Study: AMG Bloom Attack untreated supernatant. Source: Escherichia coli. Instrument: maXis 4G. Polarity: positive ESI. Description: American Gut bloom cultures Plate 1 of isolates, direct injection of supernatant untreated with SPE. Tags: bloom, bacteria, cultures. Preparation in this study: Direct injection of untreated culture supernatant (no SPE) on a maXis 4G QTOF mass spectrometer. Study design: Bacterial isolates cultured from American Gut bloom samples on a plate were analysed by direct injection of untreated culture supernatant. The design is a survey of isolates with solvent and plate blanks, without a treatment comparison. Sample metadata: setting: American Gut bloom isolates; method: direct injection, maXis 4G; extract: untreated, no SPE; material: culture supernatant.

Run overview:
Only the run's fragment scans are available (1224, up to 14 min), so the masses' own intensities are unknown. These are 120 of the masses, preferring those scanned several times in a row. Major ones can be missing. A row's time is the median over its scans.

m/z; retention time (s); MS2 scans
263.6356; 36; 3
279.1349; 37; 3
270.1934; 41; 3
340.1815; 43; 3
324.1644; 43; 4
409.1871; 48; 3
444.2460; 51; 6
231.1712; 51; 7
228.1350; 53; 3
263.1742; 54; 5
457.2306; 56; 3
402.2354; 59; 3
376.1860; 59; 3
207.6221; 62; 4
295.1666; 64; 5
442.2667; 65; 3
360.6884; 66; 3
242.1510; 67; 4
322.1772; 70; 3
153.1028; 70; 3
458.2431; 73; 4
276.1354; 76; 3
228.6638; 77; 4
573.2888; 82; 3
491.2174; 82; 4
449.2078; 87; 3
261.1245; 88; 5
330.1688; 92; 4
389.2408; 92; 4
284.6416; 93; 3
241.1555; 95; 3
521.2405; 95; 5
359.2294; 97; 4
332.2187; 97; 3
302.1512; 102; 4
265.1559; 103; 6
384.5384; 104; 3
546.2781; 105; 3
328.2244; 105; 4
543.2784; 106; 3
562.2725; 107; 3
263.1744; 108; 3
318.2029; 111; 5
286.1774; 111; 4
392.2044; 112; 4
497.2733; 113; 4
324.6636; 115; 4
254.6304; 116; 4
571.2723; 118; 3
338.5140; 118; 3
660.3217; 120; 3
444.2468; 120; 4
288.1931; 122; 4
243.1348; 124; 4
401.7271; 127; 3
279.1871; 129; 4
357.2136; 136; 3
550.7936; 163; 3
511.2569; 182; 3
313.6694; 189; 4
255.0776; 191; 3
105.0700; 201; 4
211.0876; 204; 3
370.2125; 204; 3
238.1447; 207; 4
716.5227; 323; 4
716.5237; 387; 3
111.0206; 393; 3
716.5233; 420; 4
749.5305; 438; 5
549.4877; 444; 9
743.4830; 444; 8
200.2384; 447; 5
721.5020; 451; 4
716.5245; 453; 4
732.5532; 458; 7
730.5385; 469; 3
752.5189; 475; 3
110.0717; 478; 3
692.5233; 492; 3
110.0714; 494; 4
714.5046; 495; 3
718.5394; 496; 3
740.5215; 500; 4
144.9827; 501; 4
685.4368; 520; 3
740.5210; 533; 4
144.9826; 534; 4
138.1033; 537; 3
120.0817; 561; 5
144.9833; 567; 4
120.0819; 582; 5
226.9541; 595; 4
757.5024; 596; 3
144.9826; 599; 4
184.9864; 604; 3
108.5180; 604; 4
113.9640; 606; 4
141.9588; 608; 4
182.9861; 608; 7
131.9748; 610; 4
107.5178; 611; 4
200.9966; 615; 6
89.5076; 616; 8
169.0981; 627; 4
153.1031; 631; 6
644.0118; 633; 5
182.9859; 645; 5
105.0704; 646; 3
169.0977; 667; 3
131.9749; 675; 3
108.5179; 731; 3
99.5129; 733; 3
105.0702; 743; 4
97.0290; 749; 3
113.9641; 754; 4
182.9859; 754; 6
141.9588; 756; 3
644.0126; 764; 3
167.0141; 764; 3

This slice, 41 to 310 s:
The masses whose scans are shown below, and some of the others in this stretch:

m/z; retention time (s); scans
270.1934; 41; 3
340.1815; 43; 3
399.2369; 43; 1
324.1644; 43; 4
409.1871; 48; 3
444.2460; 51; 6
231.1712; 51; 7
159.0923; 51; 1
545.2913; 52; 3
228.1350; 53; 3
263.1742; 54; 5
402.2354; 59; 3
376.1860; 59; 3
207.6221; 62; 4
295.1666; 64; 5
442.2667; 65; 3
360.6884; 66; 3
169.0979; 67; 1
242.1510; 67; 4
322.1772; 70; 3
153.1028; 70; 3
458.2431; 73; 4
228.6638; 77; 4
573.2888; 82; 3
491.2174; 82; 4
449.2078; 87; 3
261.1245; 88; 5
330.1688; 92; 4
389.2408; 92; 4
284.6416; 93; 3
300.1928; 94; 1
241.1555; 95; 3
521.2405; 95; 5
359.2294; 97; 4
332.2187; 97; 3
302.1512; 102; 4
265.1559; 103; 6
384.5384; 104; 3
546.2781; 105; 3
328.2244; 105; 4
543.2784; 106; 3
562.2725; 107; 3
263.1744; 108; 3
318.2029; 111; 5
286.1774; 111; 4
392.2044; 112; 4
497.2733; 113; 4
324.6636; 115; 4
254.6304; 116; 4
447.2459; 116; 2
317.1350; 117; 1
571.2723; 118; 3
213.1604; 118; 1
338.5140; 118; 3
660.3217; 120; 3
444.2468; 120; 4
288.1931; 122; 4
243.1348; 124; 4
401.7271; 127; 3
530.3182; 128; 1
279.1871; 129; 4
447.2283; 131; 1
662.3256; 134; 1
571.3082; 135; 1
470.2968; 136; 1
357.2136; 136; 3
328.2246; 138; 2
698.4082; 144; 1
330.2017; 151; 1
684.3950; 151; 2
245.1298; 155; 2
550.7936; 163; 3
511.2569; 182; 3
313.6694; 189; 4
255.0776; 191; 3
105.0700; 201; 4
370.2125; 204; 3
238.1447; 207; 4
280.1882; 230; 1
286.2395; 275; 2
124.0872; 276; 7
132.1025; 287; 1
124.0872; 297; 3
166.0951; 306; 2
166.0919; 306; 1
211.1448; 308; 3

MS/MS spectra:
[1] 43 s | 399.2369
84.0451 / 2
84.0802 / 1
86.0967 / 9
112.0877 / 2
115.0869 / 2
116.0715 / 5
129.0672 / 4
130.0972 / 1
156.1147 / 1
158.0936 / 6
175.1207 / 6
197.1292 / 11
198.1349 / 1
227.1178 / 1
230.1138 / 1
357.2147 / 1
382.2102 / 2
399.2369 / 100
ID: Likely formula C17H30N6O5 ([M+H]+, ion C17H31N6O5+). Class: Polypeptides.
Peak assignments:
- 399.2369 = precursor
- 382.2102 = C17H28N5O5+ (loss of NH3)
- 357.2147 = C16H29N4O5+ (loss of CH2N2)
- 230.1138 = C9H16N3O4+
- 227.1178 = C14H15N2O+
- 197.1292 = C10H17N2O2+
- 158.0936 = C6H12N3O2+
- 130.0972 = C5H12N3O+
- 129.0672 = C5H9N2O2+
- 116.0715 = C5H10NO2+
- 115.0869 = C5H11N2O+
- 112.0877 = C5H10N3+
- 86.0967 = C5H12N+
- 84.0802 = C5H10N+
- 84.0451 = C4H6NO+
Candidates for C17H30N6O5 [M+H]+, with the chance of each:
- 0.13 CC(C)CC(NC(=O)C1CCC(=O)N1)C(=O)NC(CCCN=C(N)N)C(=O)O
- 0.08 Pyroglutamylisoleucylarginine, CCC(C)C(NC(=O)C1CCC(=O)N1)C(=O)NC(CCCN=C(N)N)C(=O)O
- 0.79 something else

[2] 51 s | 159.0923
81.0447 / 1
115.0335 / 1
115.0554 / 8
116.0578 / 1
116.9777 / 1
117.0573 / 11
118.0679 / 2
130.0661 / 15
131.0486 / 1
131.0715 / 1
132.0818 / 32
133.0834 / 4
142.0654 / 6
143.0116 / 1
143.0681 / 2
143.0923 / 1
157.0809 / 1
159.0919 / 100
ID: Likely formula C10H10N2 ([M+H]+, ion C10H11N2+).
Peak assignments:
- 159.0919 = precursor
- 142.0654 = C10H8N+ (loss of NH3)
- 132.0818 = C9H10N+ (loss of HCN)
- 130.0661 = C9H8N+ (loss of CH3N)
- 117.0573 = C8H7N+•
- 115.0554 = C9H7+ (loss of CH4N2)
Candidates for C10H10N2 [M+H]+, with the chance of each:
- 0.29 1,2,3,4-tetrahydropyrrolo[2,3-b]indole, c1ccc2c3c([nH]c2c1)NCC3
- 0.07 4-(1H-pyridin-4-ylidene)-1H-pyridine, C1=CC(=C2C=CNC=C2)C=CN1
- 0.05 3-(aziridin-2-yl)-1H-indole, c1ccc2c(C3CN3)c[nH]c2c1
- 0.05 1,2,3,4-tetrahydropyrrolo[3,4-b]indole, c1ccc2c3c([nH]c2c1)CNC3
- 0.04 2-(1H-indol-3-yl)ethanimine, N=CCc1c[nH]c2ccccc12
- 0.50 something else

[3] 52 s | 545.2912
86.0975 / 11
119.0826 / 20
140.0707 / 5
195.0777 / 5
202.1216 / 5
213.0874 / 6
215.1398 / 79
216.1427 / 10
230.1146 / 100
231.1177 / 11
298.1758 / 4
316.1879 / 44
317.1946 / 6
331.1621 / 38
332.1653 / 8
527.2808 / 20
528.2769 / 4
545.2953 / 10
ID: Likely formula C23H40N6O9 ([M+H]+, ion C23H41N6O9+).
Peak assignments:
- 545.2953 = precursor
- 527.2808 = C23H39N6O8+ (loss of H2O)
- 331.1621 = C13H23N4O6+
- 316.1879 = C14H26N3O5+
- 298.1758 = C14H24N3O4+
- 230.1146 = C9H16N3O4+
- 215.1398 = C10H19N2O3+
- 195.0777 = C9H11N2O3+
- 140.0707 = C7H10NO2+
- 119.0826 = C4H11N2O2+
- 86.0975 = C5H12N+
Candidates for C23H40N6O9 [M+H]+, with the chance of each:
- 0.12 CC(C)C(NC(=O)C1CCCN1C(=O)C(NC(=O)C(CCC(N)=O)NC(=O)C(N)C(C)O)C(C)O)C(=O)O (in silico)
- 0.88 something else

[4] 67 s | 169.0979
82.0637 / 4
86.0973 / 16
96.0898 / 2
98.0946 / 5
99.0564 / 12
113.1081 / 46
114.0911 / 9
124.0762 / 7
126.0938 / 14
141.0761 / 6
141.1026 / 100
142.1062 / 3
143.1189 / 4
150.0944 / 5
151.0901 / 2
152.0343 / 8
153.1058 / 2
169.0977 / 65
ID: The ion is C8H13N2O2+.
Peak assignments:
- 169.0977 = precursor
- 141.1026 = C7H13N2O+ (loss of CO)
- 124.0762 = C7H10NO+ (loss of CH3NO)
- 114.0911 = C6H12NO+ (loss of C2HNO)
- 113.1081 = C6H13N2+ (loss of C2O2)
- 99.0564 = C4H7N2O+ (loss of C4H6O)
- 86.0973 = C5H12N+ (loss of C3HNO2)

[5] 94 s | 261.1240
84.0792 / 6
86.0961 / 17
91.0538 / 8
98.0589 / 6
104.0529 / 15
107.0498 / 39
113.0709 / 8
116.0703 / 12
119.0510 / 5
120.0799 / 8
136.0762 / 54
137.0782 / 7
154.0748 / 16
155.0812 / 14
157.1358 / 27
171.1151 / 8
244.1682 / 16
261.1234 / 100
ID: The ion is C14H17N2O3+. Class: Carboxylic acids and derivatives. May be an in-source fragment.
Peak assignments:
- 261.1234 = precursor
- 155.0812 = C7H11N2O2+
- 154.0748 = C7H10N2O2+•
- 136.0762 = C8H10NO+
- 120.0799 = C8H10N+
- 116.0703 = C5H10NO2+
- 113.0709 = C5H9N2O+
- 107.0498 = C7H7O+
- 91.0538 = C7H7+
- 86.0961 = C5H12N+

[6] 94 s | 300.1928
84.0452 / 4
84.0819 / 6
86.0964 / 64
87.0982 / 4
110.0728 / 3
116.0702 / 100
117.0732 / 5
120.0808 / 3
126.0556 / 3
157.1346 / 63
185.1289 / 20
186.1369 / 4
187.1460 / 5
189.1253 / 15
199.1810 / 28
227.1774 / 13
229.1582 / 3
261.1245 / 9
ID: Likely formula C14H25N3O4 ([M+H]+, ion C14H26N3O4+).
Peak assignments:
- 227.1774 = C12H23N2O2+ (loss of C2H3NO2)
- 199.1810 = C11H23N2O+
- 189.1253 = C11H15N3+•
- 187.1460 = C9H19N2O2+
- 185.1289 = C9H17N2O2+
- 157.1346 = C8H17N2O+
- 116.0702 = C5H10NO2+
- 86.0964 = C5H12N+
- 84.0819 = C5H10N+
Candidates for C14H25N3O4 [M+H]+, with the chance of each:
- 0.11 Ala-Ile-Pro, CCC(C)C(NC(=O)C(C)N)C(=O)N1CCCC1C(=O)O
- 0.09 Ala-Leu-Pro, CC(C)CC(NC(=O)C(C)N)C(=O)N1CCCC1C(=O)O
- 0.80 something else

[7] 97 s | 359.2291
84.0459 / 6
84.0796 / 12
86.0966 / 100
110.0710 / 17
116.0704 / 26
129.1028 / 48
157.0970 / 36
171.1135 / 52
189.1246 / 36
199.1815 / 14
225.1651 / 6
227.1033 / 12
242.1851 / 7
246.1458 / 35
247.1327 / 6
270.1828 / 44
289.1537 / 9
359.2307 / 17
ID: Likely formula C16H30N4O5 ([M+H]+, ion C16H31N4O5+). Class: Polypeptides.
Peak assignments:
- 359.2307 = precursor
- 270.1828 = C13H24N3O3+ (loss of C3H7NO2)
- 246.1458 = C10H20N3O4+
- 242.1851 = C12H24N3O2+
- 227.1033 = C10H15N2O4+
- 199.1815 = C11H23N2O+
- 189.1246 = C8H17N2O3+
- 171.1135 = C8H15N2O2+
- 157.0970 = C7H13N2O2+
- 129.1028 = C6H13N2O+
- 116.0704 = C5H10NO2+
- 110.0710 = C5H8N3+
- 86.0966 = C5H12N+

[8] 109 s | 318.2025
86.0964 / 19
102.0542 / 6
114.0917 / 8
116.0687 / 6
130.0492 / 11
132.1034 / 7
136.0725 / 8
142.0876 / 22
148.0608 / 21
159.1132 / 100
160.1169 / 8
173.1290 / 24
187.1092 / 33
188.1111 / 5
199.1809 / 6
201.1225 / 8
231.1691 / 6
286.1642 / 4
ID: Likely formula C14H27N3O5 ([M+H]+, ion C14H28N3O5+). Class: Carboxylic acids and derivatives.
Peak assignments:
- 231.1691 = C11H23N2O3+ (loss of C3H5NO2)
- 201.1225 = C9H17N2O3+
- 199.1809 = C11H23N2O+
- 187.1092 = C8H15N2O3+
- 173.1290 = C8H17N2O2+
- 159.1132 = C7H15N2O2+
- 148.0608 = C5H10NO4+
- 142.0876 = C7H12NO2+
- 136.0725 = C3H10N3O3+
- 132.1034 = C6H14NO2+
- 130.0492 = C5H8NO3+
- 114.0917 = C6H12NO+
- 102.0542 = C4H8NO2+
- 86.0964 = C5H12N+
Candidates for C14H27N3O5 [M+H]+, with the chance of each:
- 0.06 Ser-Val-Leu, CC(C)CC(NC(=O)C(NC(=O)C(N)CO)C(C)C)C(=O)O
- 0.04 Ser-Val-Ile, CCC(C)C(NC(=O)C(NC(=O)C(N)CO)C(C)C)C(=O)O
- 0.90 something else

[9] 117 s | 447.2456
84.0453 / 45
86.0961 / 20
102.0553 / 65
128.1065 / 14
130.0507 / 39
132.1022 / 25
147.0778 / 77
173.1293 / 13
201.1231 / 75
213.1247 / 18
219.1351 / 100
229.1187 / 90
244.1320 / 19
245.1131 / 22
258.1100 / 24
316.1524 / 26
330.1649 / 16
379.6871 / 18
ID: Likely formula C19H34N4O8 ([M+H]+, ion C19H35N4O8+).
Peak assignments:
- 330.1649 = C14H24N3O6+
- 258.1100 = C10H16N3O5+
- 245.1131 = C10H17N2O5+
- 229.1187 = C10H17N2O4+
- 219.1351 = C9H19N2O4+
- 213.1247 = C10H17N2O3+
- 201.1231 = C9H17N2O3+
- 173.1293 = C8H17N2O2+
- 147.0778 = C5H11N2O3+
- 132.1022 = C6H14NO2+
- 130.0507 = C5H8NO3+
- 128.1065 = C7H14NO+
- 102.0553 = C4H8NO2+
- 86.0961 = C5H12N+
- 84.0453 = C4H6NO+

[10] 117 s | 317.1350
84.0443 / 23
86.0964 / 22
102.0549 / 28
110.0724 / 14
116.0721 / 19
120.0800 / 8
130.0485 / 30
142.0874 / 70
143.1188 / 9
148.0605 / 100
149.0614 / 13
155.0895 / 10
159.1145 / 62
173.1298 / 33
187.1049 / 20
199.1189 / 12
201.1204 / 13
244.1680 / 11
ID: Likely formula C13H20N2O7 ([M+H]+, ion C13H21N2O7+).
Peak assignments:
- 173.1298 = C8H17N2O2+
- 148.0605 = C5H10NO4+
- 143.1188 = C7H15N2O+
- 142.0874 = C7H12NO2+
- 120.0800 = C8H10N+
- 102.0549 = C4H8NO2+
- 86.0964 = C5H12N+
- 84.0443 = C4H6NO+

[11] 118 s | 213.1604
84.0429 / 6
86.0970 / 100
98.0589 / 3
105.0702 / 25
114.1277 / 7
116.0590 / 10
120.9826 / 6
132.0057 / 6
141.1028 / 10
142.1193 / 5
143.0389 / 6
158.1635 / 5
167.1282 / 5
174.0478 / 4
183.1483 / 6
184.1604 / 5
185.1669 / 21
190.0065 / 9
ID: Likely formula C11H20N2O2 ([M+H]+, ion C11H21N2O2+). Class: Carboxylic acids and derivatives.
Peak assignments:
- 183.1483 = C10H19N2O+ (loss of CH2O)
- 141.1028 = C7H13N2O+ (loss of C4H8O)
- 114.1277 = C7H16N+ (loss of C4H5NO2)
- 105.0702 = C8H9+
- 86.0970 = C5H12N+

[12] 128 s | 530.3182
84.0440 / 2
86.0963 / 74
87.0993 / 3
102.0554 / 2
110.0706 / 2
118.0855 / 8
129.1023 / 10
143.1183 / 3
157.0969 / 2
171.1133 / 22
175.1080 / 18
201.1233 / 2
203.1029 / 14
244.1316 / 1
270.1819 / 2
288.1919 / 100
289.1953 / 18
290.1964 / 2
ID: Likely formula C24H43N5O8 ([M+H]+, ion C24H44N5O8+).
Peak assignments:
- 288.1919 = C13H26N3O4+
- 203.1029 = C8H15N2O4+
- 175.1080 = C7H15N2O3+
- 171.1133 = C8H15N2O2+
- 129.1023 = C6H13N2O+
- 86.0963 = C5H12N+

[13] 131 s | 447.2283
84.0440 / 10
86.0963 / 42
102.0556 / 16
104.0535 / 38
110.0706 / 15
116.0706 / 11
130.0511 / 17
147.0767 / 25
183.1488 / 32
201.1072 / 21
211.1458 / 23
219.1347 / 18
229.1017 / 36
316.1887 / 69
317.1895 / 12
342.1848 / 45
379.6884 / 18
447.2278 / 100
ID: Likely formula C19H34N4O6S ([M+H]+, ion C19H35N4O6S+).
Peak assignments:
- 447.2278 = precursor
- 342.1848 = C16H28N3O3S+
- 316.1887 = C14H26N3O5+
- 219.1347 = C9H19N2O4+
- 211.1458 = C11H19N2O2+
- 201.1072 = C9H17N2OS+
- 183.1488 = C10H19N2O+
- 147.0767 = C5H11N2O3+
- 130.0511 = C5H8NO3+
- 116.0706 = C5H10NO2+
- 110.0706 = C5H8N3+
- 104.0535 = C4H10NS+
- 102.0556 = C4H8NO2+
- 86.0963 = C5H12N+
- 84.0440 = C4H6NO+
Candidates for C19H34N4O6S [M+H]+, with the chance of each:
- 0.08 CSCCC(N)C(=O)N1CCCC1C(=O)NC(CC(C)C)C(=O)NC(CO)C(=O)O (in silico)
- 0.07 CCC(C)C(NC(=O)C1CCCN1C(=O)C(N)CCSC)C(=O)NC(CO)C(=O)O (in silico)
- 0.85 something else

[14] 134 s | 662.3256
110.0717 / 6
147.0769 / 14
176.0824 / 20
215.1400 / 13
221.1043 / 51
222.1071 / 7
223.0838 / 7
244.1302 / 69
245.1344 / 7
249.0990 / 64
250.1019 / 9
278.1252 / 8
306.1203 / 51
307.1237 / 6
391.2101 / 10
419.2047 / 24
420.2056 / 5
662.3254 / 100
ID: Likely formula C29H43N9O9 ([M+H]+, ion C29H44N9O9+). Class: Polypeptides.
Peak assignments:
- 223.0838 = C9H11N4O3+
- 221.1043 = C10H13N4O2+
- 215.1400 = C10H19N2O3+
- 176.0824 = C9H10N3O+
- 147.0769 = C5H11N2O3+
- 110.0717 = C5H8N3+
Candidates for C29H43N9O9 [M+H]+, with the chance of each:
- 0.12 CC(C)CC(NC(=O)CNC(=O)C(Cc1cnc[nH]1)NC(=O)C1CCC(=O)N1)C(=O)N1CCCC1C(=O)NC(CCC(N)=O)C(=O)O (in silico)
- 0.09 CCC(C)C(NC(=O)CNC(=O)C(Cc1cnc[nH]1)NC(=O)C1CCC(=O)N1)C(=O)N1CCCC1C(=O)NC(CCC(N)=O)C(=O)O (in silico)
- 0.79 something else

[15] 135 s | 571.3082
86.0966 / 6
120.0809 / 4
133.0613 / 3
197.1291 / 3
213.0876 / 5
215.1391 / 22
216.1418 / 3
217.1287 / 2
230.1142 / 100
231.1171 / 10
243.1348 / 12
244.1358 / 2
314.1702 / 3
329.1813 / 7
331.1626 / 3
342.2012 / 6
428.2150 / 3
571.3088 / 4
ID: Likely formula C25H42N6O9 ([M+H]+, ion C25H43N6O9+). Class: Polypeptides.
Peak assignments:
- 571.3088 = precursor
- 230.1142 = C9H16N3O4+
- 215.1391 = C10H19N2O3+
- 86.0966 = C5H12N+
Candidates for C25H42N6O9 [M+H]+, with the chance of each:
- 0.49 CCC(C)C(NC(=O)C(N)CCC(=O)O)C(=O)NC(C(=O)N1CCCC1C(=O)NC(CC(N)=O)C(=O)O)C(C)C
- 0.51 something else

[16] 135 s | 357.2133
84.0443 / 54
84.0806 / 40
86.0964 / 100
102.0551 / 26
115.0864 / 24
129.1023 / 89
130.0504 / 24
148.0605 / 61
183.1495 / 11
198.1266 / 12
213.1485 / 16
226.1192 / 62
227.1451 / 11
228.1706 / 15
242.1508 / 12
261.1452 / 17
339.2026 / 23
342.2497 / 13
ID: Likely formula C16H28N4O5 ([M+H]+, ion C16H29N4O5+).
Peak assignments:
- 339.2026 = C16H27N4O4+ (loss of H2O)
- 261.1452 = C11H21N2O5+ (loss of C5H8N2)
- 242.1508 = C11H20N3O3+
- 228.1706 = C11H22N3O2+
- 226.1192 = C10H16N3O3+
- 213.1485 = C12H21O3+
- 183.1495 = C10H19N2O+
- 148.0605 = C5H10NO4+
- 130.0504 = C5H8NO3+
- 129.1023 = C6H13N2O+
- 115.0864 = C5H11N2O+
- 102.0551 = C4H8NO2+
- 86.0964 = C5H12N+
- 84.0806 = C5H10N+
- 84.0443 = C4H6NO+

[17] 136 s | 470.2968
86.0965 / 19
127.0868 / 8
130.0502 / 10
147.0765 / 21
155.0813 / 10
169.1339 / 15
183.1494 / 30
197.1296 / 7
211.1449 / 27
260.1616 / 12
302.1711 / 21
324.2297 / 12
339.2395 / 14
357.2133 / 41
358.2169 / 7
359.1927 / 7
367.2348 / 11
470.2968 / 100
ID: Likely formula C22H39N5O6 ([M+H]+, ion C22H40N5O6+). Class: Polypeptides.
Peak assignments:
- 470.2968 = precursor
- 367.2348 = C18H31N4O4+
- 359.1927 = C15H27N4O6+
- 357.2133 = C16H29N4O5+
- 339.2395 = C17H31N4O3+
- 324.2297 = C17H30N3O3+
- 302.1711 = C13H24N3O5+
- 260.1616 = C11H22N3O4+
- 211.1449 = C11H19N2O2+
- 197.1296 = C10H17N2O2+
- 183.1494 = C10H19N2O+
- 169.1339 = C9H17N2O+
- 155.0813 = C7H11N2O2+
- 147.0765 = C5H11N2O3+
- 130.0502 = C5H8NO3+
- 127.0868 = C6H11N2O+
- 86.0965 = C5H12N+

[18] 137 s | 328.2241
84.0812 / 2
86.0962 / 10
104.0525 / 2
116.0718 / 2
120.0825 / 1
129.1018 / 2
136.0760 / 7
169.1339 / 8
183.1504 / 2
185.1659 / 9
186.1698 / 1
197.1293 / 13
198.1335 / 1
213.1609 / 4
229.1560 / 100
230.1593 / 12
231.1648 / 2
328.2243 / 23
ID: Level 3: related to the [M+H]+ ion of Valylproline, CC(C)C(N)C(=O)N1CCCC1C(=O)O, with +C6H11NO (+113.0841 Da). Ion C16H30N3O4+, neutral C16H29N3O4. Treat the relationship as a lead only.
Peak assignments:
- 328.2243 = precursor
- 229.1560 = C11H21N2O3+ (loss of C5H9NO)
- 197.1293 = C10H17N2O2+
- 185.1659 = C10H21N2O+
- 183.1504 = C10H19N2O+
- 129.1018 = C6H13N2O+
- 116.0718 = C5H10NO2+
- 86.0962 = C5H12N+
- 84.0812 = C5H10N+

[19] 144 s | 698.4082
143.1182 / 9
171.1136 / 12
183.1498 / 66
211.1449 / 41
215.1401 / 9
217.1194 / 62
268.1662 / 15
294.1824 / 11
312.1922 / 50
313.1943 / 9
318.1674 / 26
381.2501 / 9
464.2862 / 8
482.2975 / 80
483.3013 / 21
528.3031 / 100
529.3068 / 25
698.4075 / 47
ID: Likely formula C32H55N7O10 ([M+H]+, ion C32H56N7O10+). Class: Polypeptides.
Peak assignments:
- 294.1824 = C15H24N3O3+
- 268.1662 = C13H22N3O3+
- 215.1401 = C10H19N2O3+
- 211.1449 = C11H19N2O2+
- 183.1498 = C10H19N2O+
- 171.1136 = C8H15N2O2+
- 143.1182 = C7H15N2O+

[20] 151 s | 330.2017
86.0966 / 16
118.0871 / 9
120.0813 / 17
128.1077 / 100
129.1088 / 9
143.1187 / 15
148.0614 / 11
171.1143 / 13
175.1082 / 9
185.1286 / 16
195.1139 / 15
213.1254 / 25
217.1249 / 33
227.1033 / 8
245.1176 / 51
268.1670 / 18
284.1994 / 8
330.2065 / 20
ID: Likely formula C15H27N3O5 ([M+H]+, ion C15H28N3O5+).
Peak assignments:
- 330.2065 = precursor
- 284.1994 = C14H26N3O3+ (loss of CH2O2)
- 268.1670 = C13H22N3O3+ (loss of C2H6O2)
- 227.1033 = C10H15N2O4+
- 213.1254 = C10H17N2O3+
- 195.1139 = C10H15N2O2+
- 185.1286 = C9H17N2O2+
- 175.1082 = C7H15N2O3+
- 171.1143 = C8H15N2O2+
- 148.0614 = C5H10NO4+
- 143.1187 = C7H15N2O+
- 128.1077 = C7H14NO+
- 120.0813 = C8H10N+
- 118.0871 = C5H12NO2+
- 86.0966 = C5H12N+

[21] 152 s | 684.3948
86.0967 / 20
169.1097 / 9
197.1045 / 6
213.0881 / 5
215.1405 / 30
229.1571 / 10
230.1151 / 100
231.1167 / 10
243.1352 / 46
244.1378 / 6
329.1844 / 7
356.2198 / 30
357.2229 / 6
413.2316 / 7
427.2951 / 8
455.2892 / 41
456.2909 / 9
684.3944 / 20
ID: Likely formula C31H53N7O10 ([M+H]+, ion C31H54N7O10+).
Peak assignments:
- 684.3944 = precursor
- 215.1405 = C10H19N2O3+
- 197.1045 = C8H13N4O2+
- 169.1097 = C7H13N4O+
- 86.0967 = C5H12N+

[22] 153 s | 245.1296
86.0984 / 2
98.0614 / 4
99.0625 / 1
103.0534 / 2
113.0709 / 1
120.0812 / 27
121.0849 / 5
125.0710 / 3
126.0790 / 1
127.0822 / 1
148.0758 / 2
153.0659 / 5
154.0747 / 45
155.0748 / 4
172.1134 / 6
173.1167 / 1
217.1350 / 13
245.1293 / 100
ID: The ion is C14H17N2O2+. Class: Carboxylic acids and derivatives.
Peak assignments:
- 245.1293 = precursor
- 217.1350 = C13H17N2O+ (loss of CO)
- 172.1134 = C12H14N+ (loss of C2H3NO2)
- 154.0747 = C7H10N2O2+•
- 153.0659 = C7H9N2O2+ (loss of C7H8)
- 148.0758 = C9H10NO+ (loss of C5H7NO)
- 125.0710 = C6H9N2O+
- 120.0812 = C8H10N+
- 98.0614 = C5H8NO+

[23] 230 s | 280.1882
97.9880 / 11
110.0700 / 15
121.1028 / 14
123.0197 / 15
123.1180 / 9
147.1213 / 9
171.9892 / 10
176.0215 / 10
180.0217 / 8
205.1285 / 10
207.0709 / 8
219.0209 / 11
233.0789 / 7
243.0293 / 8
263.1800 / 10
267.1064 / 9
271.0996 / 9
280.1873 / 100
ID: Ion formula probably C14H27NNaO3+. This ion alone may not settle the call.

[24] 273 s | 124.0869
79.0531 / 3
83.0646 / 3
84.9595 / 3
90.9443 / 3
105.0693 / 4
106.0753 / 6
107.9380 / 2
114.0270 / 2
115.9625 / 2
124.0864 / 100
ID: The ion is C6H10N3+. A better scan would help confirm this.

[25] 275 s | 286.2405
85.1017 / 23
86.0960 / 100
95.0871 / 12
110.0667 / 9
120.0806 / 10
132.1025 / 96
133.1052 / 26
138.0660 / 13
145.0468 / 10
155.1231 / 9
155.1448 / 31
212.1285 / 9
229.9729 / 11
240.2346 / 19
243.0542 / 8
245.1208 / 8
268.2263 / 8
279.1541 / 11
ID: Likely formula C16H31NO3 ([M+H]+, ion C16H32NO3+). A better scan would help confirm this.
Peak assignments:
- 268.2263 = C16H30NO2+ (loss of H2O)
- 132.1025 = C6H14NO2+
- 120.0806 = C8H10N+
- 86.0960 = C5H12N+
- 85.1017 = C6H13+

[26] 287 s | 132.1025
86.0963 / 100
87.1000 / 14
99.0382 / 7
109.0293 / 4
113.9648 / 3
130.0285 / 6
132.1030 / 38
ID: Tentatively Leucine, CC(C)CC(N)C(=O)O or a related isomer (C6H13NO2, [M+H]+).
Peak assignments:
- 132.1030 = precursor
- 86.0963 = C5H12N+ (loss of CH2O2)

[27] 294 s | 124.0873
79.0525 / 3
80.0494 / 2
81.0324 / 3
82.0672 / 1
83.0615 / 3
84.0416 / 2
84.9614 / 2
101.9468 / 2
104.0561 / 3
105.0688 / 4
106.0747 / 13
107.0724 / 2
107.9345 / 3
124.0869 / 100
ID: The ion is C6H10N3+. A better scan would help confirm this.

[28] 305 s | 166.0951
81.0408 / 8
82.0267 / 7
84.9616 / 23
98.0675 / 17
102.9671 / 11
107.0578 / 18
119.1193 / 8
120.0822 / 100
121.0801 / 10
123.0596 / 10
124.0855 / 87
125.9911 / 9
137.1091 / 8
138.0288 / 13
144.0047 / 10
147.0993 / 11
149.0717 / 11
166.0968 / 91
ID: No confident match or formula.

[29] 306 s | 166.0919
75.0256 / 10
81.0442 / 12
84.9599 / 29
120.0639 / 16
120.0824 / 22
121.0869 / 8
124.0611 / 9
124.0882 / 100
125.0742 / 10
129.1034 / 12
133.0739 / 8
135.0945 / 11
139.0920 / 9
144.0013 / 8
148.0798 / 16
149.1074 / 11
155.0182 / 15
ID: Unassigned.

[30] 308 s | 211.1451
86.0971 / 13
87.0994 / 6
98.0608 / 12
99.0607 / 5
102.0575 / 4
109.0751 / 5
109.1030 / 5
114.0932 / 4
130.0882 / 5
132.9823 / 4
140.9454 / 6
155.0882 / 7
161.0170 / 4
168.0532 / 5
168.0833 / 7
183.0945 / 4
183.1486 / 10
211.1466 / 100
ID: Ranked ion formulas (unconfirmed): C11H19N2O2+ 0.11. By mass alone: 86.0971 C5H12N+. Possible markers: 86.0971 (leucine or isoleucine immonium).

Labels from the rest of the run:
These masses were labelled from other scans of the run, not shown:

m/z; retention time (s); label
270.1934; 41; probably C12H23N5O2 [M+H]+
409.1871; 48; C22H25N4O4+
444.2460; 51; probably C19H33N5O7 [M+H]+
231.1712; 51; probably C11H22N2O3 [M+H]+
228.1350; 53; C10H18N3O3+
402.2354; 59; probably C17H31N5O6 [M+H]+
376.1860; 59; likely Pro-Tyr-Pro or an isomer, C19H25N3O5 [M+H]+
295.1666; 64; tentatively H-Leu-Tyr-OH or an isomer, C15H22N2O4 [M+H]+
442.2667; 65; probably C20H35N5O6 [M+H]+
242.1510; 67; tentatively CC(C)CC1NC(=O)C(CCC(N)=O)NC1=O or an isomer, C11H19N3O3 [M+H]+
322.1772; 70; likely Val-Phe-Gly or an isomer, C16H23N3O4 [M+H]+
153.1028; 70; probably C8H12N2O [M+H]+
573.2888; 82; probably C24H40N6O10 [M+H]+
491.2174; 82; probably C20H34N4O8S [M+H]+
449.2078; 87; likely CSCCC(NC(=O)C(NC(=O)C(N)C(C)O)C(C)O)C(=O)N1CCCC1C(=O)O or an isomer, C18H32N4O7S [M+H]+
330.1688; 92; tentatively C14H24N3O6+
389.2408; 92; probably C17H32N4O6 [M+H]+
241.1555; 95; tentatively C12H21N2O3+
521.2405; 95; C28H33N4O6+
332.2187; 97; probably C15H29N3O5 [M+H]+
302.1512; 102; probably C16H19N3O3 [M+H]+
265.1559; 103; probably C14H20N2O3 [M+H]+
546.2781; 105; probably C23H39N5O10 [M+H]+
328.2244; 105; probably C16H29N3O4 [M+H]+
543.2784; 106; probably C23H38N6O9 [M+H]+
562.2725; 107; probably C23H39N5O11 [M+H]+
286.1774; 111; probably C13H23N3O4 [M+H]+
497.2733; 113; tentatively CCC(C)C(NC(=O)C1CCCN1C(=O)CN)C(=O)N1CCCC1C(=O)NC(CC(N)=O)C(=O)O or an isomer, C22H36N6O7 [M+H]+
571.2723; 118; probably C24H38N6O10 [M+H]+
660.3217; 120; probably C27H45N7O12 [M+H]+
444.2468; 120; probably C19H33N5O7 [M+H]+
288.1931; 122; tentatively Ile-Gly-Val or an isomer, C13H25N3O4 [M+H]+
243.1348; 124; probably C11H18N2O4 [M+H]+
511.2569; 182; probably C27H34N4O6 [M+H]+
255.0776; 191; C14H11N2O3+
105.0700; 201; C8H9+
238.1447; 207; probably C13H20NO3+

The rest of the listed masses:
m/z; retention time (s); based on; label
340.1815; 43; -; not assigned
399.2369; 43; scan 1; probably C17H30N6O5 [M+H]+
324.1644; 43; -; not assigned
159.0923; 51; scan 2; probably C10H10N2 [M+H]+
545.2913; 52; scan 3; probably C23H40N6O9 [M+H]+
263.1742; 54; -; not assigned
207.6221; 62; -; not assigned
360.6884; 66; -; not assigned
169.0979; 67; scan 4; C8H13N2O2+
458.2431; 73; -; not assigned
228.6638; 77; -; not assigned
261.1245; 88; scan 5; C14H17N2O3+
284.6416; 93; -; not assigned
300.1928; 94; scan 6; probably C14H25N3O4 [M+H]+
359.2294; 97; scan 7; probably C16H30N4O5 [M+H]+
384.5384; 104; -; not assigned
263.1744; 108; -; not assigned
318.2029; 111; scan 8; probably C14H27N3O5 [M+H]+
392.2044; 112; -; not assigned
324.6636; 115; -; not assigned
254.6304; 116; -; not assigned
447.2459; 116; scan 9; probably C19H34N4O8 [M+H]+
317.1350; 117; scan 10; probably C13H20N2O7 [M+H]+
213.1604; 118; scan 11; probably C11H20N2O2 [M+H]+
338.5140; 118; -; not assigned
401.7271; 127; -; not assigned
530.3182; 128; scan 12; probably C24H43N5O8 [M+H]+
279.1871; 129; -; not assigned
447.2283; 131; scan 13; probably C19H34N4O6S [M+H]+
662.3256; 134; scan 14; probably C29H43N9O9 [M+H]+
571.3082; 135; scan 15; probably C25H42N6O9 [M+H]+
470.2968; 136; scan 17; probably C22H39N5O6 [M+H]+
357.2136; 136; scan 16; probably C16H28N4O5 [M+H]+
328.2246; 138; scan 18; probably C16H29N3O4 [M+H]+
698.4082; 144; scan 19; probably C32H55N7O10 [M+H]+
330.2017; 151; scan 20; probably C15H27N3O5 [M+H]+
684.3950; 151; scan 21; probably C31H53N7O10 [M+H]+
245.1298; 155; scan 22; C14H17N2O2+
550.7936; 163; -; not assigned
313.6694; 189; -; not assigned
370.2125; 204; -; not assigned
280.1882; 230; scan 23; tentatively C14H27NNaO3+
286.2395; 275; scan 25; probably C16H31NO3 [M+H]+
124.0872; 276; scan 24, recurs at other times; probably C6H10N3+ (perhaps background, or a peak's tail)
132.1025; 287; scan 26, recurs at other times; tentatively Leucine or an isomer, C6H13NO2 [M+H]+ (perhaps background, or a peak's tail)
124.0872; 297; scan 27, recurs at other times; probably C6H10N3+ (perhaps background, or a peak's tail)
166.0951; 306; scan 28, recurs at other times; not assigned (perhaps background, or a peak's tail)
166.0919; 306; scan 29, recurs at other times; not assigned (perhaps background, or a peak's tail)
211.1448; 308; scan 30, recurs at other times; not assigned (perhaps background, or a peak's tail)